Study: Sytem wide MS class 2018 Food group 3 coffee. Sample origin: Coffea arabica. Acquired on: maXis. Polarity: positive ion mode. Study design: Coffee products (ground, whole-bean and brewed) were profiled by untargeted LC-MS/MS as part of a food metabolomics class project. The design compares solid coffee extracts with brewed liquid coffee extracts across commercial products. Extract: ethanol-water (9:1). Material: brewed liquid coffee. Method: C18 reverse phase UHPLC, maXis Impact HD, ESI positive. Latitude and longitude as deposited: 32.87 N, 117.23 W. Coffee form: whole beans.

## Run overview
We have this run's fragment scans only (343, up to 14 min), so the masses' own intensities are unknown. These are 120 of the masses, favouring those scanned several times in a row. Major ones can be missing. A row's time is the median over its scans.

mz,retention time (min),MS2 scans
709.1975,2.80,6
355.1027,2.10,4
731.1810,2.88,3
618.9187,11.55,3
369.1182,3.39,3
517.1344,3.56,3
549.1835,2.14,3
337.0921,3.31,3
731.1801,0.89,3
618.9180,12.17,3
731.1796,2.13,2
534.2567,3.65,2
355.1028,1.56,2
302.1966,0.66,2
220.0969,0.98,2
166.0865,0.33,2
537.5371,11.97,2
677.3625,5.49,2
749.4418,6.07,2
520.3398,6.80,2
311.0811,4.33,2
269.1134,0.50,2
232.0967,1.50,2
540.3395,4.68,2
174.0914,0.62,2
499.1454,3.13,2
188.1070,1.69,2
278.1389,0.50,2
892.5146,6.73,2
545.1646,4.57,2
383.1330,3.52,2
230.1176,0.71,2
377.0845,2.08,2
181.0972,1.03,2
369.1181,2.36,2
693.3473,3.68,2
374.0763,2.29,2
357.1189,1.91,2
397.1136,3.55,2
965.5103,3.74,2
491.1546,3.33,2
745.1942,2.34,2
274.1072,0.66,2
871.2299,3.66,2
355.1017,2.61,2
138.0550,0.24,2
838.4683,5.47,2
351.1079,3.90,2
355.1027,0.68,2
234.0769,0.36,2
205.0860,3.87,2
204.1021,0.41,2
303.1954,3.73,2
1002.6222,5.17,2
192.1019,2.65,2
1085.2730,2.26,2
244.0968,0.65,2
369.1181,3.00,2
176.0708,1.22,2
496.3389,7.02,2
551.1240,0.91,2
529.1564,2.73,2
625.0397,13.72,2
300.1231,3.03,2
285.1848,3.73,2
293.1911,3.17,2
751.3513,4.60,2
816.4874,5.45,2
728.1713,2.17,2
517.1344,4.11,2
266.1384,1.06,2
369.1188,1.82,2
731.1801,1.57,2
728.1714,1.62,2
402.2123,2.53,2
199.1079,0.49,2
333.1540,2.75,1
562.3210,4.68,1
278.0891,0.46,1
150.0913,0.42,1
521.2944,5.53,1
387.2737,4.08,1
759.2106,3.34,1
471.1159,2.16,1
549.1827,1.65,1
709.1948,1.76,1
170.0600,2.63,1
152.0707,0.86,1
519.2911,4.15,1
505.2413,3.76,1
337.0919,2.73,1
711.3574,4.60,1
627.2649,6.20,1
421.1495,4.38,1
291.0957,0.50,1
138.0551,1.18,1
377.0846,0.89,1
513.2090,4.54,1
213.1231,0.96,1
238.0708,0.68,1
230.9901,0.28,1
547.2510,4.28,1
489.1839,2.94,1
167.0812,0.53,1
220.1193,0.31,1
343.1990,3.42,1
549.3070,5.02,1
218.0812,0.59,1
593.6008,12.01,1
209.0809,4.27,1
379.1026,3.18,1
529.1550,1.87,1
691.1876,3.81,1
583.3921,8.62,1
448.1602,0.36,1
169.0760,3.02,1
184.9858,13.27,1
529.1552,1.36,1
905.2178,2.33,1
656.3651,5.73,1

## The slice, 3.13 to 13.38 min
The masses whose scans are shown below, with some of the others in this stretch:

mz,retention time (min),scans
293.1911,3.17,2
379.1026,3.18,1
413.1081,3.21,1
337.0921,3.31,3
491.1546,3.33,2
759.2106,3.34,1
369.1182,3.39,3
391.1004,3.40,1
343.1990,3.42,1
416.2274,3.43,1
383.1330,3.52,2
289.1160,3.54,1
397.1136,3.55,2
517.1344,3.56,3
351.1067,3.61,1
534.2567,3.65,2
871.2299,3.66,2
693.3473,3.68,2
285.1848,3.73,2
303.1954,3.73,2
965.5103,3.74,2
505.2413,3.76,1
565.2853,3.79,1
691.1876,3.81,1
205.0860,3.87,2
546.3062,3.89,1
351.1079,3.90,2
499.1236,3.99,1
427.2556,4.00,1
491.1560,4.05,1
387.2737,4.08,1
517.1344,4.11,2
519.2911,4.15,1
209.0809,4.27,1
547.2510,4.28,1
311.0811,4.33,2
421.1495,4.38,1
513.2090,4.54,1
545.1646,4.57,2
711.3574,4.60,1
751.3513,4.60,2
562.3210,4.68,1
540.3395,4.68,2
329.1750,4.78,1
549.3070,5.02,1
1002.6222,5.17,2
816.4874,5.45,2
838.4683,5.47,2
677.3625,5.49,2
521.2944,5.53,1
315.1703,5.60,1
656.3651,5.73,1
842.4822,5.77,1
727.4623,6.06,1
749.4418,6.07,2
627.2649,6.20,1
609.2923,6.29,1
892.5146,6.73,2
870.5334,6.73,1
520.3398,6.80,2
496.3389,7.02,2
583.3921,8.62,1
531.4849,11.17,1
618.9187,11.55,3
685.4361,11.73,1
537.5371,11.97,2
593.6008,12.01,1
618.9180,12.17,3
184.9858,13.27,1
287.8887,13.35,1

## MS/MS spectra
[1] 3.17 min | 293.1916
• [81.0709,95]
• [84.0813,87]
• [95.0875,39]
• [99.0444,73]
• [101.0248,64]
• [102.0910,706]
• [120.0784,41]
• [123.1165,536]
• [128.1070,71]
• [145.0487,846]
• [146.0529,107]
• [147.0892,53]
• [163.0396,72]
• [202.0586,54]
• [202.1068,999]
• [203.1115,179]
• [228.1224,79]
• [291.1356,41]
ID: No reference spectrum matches. No formula scored well. Fragments with one fitting formula: 123.1165 C9H15+, 84.0813 C5H10N+.

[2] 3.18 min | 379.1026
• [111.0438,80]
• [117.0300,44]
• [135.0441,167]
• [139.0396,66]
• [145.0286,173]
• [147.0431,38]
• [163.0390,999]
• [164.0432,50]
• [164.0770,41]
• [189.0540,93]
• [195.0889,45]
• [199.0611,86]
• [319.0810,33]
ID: Peaks explained: 189.0540 C11H9O3+, 145.0286 C9H5O2+, 135.0441 C8H7O2+. Ion formula C18H19O9+; adduct and structure open. Confidence 0.99.
Structure candidates for C18H20O10 [M+H-H2O]+, most likely first: CC(=O)OC1C(O)CC(O)(C(=O)O)CC1OC(=O)C=Cc1ccc(O)c(O)c1: 0.14; CC(=O)OC1CC(O)(C(=O)O)CC(OC(=O)C=Cc2ccc(O)c(O)c2)C1O: 0.11; other: 0.75

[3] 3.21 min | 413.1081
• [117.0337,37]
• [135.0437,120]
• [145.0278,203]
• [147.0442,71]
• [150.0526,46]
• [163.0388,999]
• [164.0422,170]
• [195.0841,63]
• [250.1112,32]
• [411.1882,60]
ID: Assigned ions: 145.0278 C9H5O2+, 135.0437 C8H7O2+. C18H21O11+; most likely C18H20O11 as [M+H]+. No structure assigned. Confidence 0.93.

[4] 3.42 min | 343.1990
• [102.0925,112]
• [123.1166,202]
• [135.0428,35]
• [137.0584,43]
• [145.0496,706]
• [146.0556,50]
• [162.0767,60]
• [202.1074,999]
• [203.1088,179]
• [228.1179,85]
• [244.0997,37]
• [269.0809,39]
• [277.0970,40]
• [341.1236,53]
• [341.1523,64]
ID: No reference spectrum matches. No formula scored well. Fragments with one fitting formula: 123.1166 C9H15+.

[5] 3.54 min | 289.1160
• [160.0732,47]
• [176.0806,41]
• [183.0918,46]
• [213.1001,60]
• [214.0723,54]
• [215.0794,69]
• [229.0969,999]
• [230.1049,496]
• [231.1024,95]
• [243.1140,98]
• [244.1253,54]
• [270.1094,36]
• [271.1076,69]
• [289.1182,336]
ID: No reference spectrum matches. Formula candidates: C13H18N2NaO4+ 0.20.

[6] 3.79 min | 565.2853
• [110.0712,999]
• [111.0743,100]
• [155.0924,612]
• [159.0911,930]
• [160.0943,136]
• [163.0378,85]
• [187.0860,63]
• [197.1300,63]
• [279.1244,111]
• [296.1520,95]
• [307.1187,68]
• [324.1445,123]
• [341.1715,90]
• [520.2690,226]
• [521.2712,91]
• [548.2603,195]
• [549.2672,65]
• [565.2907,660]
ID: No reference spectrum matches. No formula scored well. Fragments with one fitting formula: 155.0924 C6H11N4O+, 110.0712 C5H8N3+. Often a marker: 110.0712 (histidine immonium); isomers are possible.

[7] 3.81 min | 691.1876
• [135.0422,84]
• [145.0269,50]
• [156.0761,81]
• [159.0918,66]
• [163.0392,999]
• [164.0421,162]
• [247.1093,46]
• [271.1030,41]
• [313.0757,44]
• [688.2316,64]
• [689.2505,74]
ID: Peaks explained: 313.0757 C10H17O11+, 271.1030 C9H19O9+. C32H35O17+; most likely C32H34O17 as [M+H]+. No structure assigned. Confidence 0.92.
Structure candidates for C32H34O17 [M+H]+, most likely first: O=C(C=Cc1ccc(O)c(O)c1)OC1CC(O)(C(=O)OC2(C(=O)O)CC(O)C(O)C(OC(=O)C=Cc3ccc(O)c(O)c3)C2)CC(O)C1O: 0.18; other: 0.82

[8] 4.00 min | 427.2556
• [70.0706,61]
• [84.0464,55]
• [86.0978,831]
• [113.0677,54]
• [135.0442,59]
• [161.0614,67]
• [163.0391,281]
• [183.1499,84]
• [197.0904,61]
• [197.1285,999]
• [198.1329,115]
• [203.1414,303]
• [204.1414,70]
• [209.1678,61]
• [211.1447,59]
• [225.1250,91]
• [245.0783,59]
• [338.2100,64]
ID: Fragment formulas: 197.1285 C10H17N2O2+, 183.1499 C10H19N2O+, 135.0442 C8H7O2+. C20H35N4O6+; most likely C20H34N4O6 as [M+H]+. No structure assigned. Confidence 0.81.
Structure candidates for C20H34N4O6 [M+H]+, most likely first: CC(C)CC(NC(=O)C(CC(C)C)NC(=O)C1CCC(=O)N1)C(=O)NC(C)C(=O)O (in silico): 0.07; CCC(C)C(NC(=O)C1CCC(=O)N1)C(=O)NC(C(=O)NC(C)C(=O)O)C(C)CC (in silico): 0.05; CCC(C)C(NC(=O)C1CCC(=O)N1)C(=O)NC(CC(C)C)C(=O)NC(C)C(=O)O (in silico): 0.03; other: 0.85

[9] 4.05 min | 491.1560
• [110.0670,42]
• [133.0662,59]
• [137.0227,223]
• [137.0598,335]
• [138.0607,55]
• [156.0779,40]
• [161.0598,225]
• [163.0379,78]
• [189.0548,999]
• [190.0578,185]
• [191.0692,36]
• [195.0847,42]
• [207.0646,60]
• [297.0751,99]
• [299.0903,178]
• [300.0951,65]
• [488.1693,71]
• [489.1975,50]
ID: Fragments: 189.0548 C11H9O3+, 161.0598 C10H9O2+, 137.0598 C8H9O2+. Tentative composition C24H27O11+. Confidence 0.58.

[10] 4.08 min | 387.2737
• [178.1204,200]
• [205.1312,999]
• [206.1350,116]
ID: Fragments: 205.1312 C10H18N2NaO+, 178.1204 C9H17NNaO+. Ion formula C20H36N4NaO2+; adduct and structure open. Confidence 0.98.

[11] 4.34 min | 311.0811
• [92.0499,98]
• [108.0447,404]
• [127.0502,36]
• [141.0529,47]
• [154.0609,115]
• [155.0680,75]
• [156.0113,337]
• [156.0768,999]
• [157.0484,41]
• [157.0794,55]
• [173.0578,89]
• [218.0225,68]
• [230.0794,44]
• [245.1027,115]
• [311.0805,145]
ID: Assigned ions: 156.0768 C6H10N3O2+, 156.0113 C6H6NO2S+, 108.0447 C6H6NO+. Likely Sulfadimethoxine, COc1cc(NS(=O)(=O)c2ccc(N)cc2)nc(OC)n1 (C12H14N4O4S, [M+H]+). Confidence 0.79.
Structure candidates for C12H14N4O4S [M+H]+, most likely first: Sulfadimethoxine, COc1cc(NS(=O)(=O)c2ccc(N)cc2)nc(OC)n1: 0.79; sulphamoprine, COc1cc(OC)nc(NS(=O)(=O)c2ccc(N)cc2)n1: 0.09; Sulfadoxine, COc1ncnc(NS(=O)(=O)c2ccc(N)cc2)c1OC: 0.05; other: 0.07

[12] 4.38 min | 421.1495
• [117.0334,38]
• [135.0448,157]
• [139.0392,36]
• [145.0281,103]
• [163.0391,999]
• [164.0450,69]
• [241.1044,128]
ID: Peaks explained: 145.0281 C9H5O2+, 135.0448 C8H7O2+. Ion formula C21H25O9+; adduct and structure open. Confidence 0.99.

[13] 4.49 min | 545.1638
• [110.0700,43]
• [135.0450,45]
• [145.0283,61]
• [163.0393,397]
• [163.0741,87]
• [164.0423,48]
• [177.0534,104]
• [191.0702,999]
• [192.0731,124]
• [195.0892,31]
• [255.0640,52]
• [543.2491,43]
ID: C27H29O12+; most likely C27H28O12 as [M+H]+. No structure assigned. A better scan would help confirm this. Confidence 0.71.

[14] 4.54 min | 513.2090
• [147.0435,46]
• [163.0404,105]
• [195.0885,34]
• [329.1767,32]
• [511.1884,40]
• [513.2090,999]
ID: Tentative composition C26H34NaO9+. A better scan would help confirm this.

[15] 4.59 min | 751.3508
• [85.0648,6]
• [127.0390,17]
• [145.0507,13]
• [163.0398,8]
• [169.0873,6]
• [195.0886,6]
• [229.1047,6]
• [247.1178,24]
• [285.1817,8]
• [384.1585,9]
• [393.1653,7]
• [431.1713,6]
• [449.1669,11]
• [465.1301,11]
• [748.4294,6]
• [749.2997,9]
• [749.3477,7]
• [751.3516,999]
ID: Tentative composition C36H56NaO15+. A better scan would help confirm this. Confidence 0.80.
Structure candidates for C36H56O15 [M+Na]+, most likely first: C=C1C2CCC3C4(C)CC(OC5OC(CO)C(O)C(OC6OC(CO)C(O)C(O)C6O)C5OC(=O)CC(C)C)CC(C(=O)O)C4CCC3(C2)C1O: 0.21; C=C1C2CCC3C4(C)CC(OC5OC(CO)C(OC6OC(CO)C(O)C(O)C6O)C(O)C5OC(=O)CC(C)C)CC(C(=O)O)C4CCC3(C2)C1O: 0.07; other: 0.72

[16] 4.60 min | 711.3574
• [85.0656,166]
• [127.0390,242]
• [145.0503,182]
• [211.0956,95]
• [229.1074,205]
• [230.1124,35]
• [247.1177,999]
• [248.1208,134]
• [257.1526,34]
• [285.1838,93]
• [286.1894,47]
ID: Tentative composition C36H55O14+. Confidence 0.56.

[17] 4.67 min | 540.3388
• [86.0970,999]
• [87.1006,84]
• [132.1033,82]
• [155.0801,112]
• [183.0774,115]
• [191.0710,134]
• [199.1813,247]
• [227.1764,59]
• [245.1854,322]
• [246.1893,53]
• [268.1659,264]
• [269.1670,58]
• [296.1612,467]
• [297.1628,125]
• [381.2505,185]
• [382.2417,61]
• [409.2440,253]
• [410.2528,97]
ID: Fragments: 296.1612 C14H22N3O4+, 245.1854 C12H25N2O3+, 86.0970 C5H12N+. C26H46N5O7+; most likely C26H45N5O7 as [M+H]+. No structure assigned. Confidence 0.90. Class: Polypeptides.

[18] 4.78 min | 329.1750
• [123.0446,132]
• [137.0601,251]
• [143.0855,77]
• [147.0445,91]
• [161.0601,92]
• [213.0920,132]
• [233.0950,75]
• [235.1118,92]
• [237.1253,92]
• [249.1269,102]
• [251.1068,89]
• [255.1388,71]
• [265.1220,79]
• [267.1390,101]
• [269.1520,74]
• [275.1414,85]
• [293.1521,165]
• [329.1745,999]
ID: Fragment formulas: 267.1390 C18H19O2+, 249.1269 C18H17O+, 235.1118 C17H15O+, 213.0920 C14H13O2+, 137.0601 C8H9O2+, 123.0446 C7H7O2+. C20H25O4+; most likely C20H24O4 as [M+H]+. No structure assigned. Confidence 0.84.

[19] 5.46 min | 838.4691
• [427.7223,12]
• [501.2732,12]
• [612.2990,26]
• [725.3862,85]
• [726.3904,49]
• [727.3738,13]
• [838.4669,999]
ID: C41H65N7NaO10+; most likely C41H65N7O10 as [M+Na]+. No structure assigned. A better scan would help confirm this. Confidence 0.77.

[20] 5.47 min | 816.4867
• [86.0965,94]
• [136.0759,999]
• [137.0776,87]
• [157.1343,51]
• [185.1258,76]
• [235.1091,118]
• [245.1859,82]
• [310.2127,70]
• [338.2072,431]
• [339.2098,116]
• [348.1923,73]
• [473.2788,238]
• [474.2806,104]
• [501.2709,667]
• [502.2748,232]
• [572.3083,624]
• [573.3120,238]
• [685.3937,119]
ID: Elutes with scan 19, and together they fit one molecule, C41H65N7O10, as [M+Na]+ there and [M+H]+ here. The ion is then C41H66N7O10+.

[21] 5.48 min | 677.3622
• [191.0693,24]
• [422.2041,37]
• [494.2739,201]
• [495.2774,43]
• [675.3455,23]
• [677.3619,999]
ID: C34H50N6NaO7+; most likely C34H50N6O7 as [M+Na]+. No structure assigned. Another ion of the same compound would help confirm this. Confidence 0.75.

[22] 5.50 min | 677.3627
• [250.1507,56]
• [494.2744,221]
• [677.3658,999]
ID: C34H50N6NaO7+; most likely C34H50N6O7 as [M+Na]+. No structure assigned. Another ion of the same compound would help confirm this. Confidence 0.80.

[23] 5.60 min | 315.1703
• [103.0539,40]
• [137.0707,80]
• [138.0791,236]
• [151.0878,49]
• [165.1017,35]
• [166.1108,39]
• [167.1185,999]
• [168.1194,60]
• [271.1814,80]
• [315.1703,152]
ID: Assigned ions: 167.1185 C9H15N2O+, 137.0707 C7H9N2O+. Tentative composition C18H23N2O3+. Confidence 0.59.

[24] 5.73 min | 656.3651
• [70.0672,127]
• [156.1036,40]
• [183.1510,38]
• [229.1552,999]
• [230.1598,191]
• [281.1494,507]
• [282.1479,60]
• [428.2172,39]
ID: Fragment formulas: 281.1494 C14H21N2O4+, 229.1552 C11H21N2O3+. Tentative composition C34H50N5O8+. Confidence 0.61.

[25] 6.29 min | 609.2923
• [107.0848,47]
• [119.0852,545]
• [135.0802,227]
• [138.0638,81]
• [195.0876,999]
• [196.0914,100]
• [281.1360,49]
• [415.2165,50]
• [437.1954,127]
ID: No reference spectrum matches. No formula scored well. Fragments with one fitting formula: 135.0802 C9H11O+, 119.0852 C9H11+.

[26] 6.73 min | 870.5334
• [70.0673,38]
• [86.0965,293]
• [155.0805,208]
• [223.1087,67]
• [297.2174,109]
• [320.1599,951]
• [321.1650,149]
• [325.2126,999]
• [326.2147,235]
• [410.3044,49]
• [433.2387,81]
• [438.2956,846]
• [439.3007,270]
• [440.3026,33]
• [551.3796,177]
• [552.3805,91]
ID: Assigned ions: 438.2956 C23H40N3O5+, 320.1599 C16H22N3O4+, 86.0965 C5H12N+. Tentative composition C45H72N7O10+. Confidence 0.64.

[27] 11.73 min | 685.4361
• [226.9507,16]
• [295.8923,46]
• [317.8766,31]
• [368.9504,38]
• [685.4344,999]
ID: Ion formula C42H63NaO4P+; adduct and structure open. Another ion of the same compound would help confirm this.

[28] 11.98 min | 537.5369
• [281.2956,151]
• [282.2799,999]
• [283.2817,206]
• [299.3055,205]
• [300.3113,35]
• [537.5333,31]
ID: Fragment formulas: 299.3055 C18H39N2O+, 282.2799 C18H36NO+, 281.2956 C18H37N2+. Tentatively N-[2-(hexadecanoylamino)ethyl]hexadecanamide, CCCCCCCCCCCCCCCC(=O)NCCNC(=O)CCCCCCCCCCCCCCC or a related isomer (C34H68N2O2, [M+H]+). Confidence 0.68. Class: Fatty Acyls.

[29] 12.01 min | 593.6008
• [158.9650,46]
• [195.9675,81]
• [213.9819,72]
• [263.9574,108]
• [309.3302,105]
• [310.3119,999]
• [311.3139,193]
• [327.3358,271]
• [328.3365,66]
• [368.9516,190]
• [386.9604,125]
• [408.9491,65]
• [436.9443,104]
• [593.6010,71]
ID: Ion formula C38H77N2O2+; adduct and structure open.

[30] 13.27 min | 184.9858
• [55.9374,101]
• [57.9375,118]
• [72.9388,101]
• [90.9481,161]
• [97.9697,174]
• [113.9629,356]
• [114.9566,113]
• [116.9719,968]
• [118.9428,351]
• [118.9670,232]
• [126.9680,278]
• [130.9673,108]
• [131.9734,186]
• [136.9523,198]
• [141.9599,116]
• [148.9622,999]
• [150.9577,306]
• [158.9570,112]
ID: Likely inorganic or metal-containing ion. Confidence 0.80.

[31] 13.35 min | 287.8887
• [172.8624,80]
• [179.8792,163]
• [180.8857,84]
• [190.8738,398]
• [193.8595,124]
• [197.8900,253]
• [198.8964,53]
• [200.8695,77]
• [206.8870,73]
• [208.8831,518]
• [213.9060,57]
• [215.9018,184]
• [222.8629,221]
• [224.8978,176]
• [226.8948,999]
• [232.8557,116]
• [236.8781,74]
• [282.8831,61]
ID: Likely inorganic or metal-containing ion. Confidence 0.80.

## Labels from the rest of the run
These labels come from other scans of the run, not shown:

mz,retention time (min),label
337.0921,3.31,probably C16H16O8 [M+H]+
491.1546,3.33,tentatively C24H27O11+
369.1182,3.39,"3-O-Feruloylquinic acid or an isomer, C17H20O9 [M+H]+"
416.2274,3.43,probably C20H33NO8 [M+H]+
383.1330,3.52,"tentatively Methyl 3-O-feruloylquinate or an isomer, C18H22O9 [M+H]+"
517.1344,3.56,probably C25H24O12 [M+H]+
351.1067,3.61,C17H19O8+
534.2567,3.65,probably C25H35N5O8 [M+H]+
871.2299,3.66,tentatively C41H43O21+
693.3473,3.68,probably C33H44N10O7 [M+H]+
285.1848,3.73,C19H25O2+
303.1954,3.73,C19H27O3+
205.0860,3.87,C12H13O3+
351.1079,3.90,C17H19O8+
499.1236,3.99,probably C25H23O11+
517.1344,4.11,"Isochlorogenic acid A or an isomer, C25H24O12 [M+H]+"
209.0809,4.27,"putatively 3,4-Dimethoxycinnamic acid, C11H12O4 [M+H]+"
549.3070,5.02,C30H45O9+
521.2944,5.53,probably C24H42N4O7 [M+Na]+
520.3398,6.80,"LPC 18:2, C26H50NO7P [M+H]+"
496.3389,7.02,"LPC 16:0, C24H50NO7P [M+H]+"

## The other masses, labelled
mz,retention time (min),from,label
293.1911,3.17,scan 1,unknown
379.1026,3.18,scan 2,C18H19O9+
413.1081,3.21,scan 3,probably C18H20O11 [M+H]+
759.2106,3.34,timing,probably [2M+Na]+ of the molecule that gives 369.1182 (3-O-Feruloylquinic acid or an isomer)
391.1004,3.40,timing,probably [M+Na]+ of the molecule that gives 369.1182 (3-O-Feruloylquinic acid or an isomer)
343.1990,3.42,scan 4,unknown
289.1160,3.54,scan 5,unknown
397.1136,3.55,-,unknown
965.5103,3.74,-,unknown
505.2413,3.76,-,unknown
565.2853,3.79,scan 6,unknown
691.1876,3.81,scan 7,probably C32H34O17 [M+H]+
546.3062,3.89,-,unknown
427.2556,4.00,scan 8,probably C20H34N4O6 [M+H]+
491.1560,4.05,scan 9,tentatively C24H27O11+
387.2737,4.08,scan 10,C20H36N4NaO2+
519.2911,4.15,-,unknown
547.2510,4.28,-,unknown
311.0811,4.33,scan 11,"likely Sulfadimethoxine, C12H14N4O4S [M+H]+, often an added standard"
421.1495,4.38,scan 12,C21H25O9+
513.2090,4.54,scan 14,tentatively C26H34NaO9+
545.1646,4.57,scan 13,probably C27H28O12 [M+H]+
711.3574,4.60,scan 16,tentatively C36H55O14+
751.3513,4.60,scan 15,tentatively C36H56NaO15+
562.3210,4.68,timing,probably [M+Na]+ of the molecule that gives 540.3395 (C26H45N5O7)
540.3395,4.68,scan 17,probably C26H45N5O7 [M+H]+
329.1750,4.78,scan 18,probably C20H24O4 [M+H]+
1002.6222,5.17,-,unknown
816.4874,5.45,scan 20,probably C41H65N7O10 [M+H]+
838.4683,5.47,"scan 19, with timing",probably [M+Na]+ of the molecule that gives 816.4874 (C41H65N7O10)
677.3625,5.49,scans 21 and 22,probably C34H50N6O7 [M+Na]+
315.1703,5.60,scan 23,tentatively C18H23N2O3+
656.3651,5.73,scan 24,tentatively C34H50N5O8+
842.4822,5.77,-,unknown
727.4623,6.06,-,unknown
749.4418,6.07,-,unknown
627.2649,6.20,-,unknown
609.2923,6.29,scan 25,unknown
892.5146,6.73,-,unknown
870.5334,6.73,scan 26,tentatively C45H72N7O10+
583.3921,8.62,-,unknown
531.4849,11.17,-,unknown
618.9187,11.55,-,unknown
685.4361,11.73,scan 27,probably C42H63NaO4P+
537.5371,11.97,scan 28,"tentatively N-[2-(hexadecanoylamino)ethyl]hexadecanamide or an isomer, C34H68N2O2 [M+H]+, usually a lab contaminant"
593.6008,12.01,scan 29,probably C38H77N2O2+
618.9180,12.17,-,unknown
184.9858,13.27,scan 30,probably an inorganic or metal-containing ion
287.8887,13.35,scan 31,probably an inorganic or metal-containing ion

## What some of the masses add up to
- At 3.39 min, 3 masses probably come from one molecule, 3-O-Feruloylquinic acid or an isomer (C17H20O9): 369.1182 [M+H]+, 391.1004 [M+Na]+ and 759.2106 [2M+Na]+.
- At 4.68 min, 2 masses probably come from one molecule, C26H45N5O7: 540.3395 [M+H]+ and 562.3210 [M+Na]+.
- At 5.45 min, 2 masses probably come from one molecule, C41H65N7O10: 816.4874 [M+H]+ and 838.4683 [M+Na]+.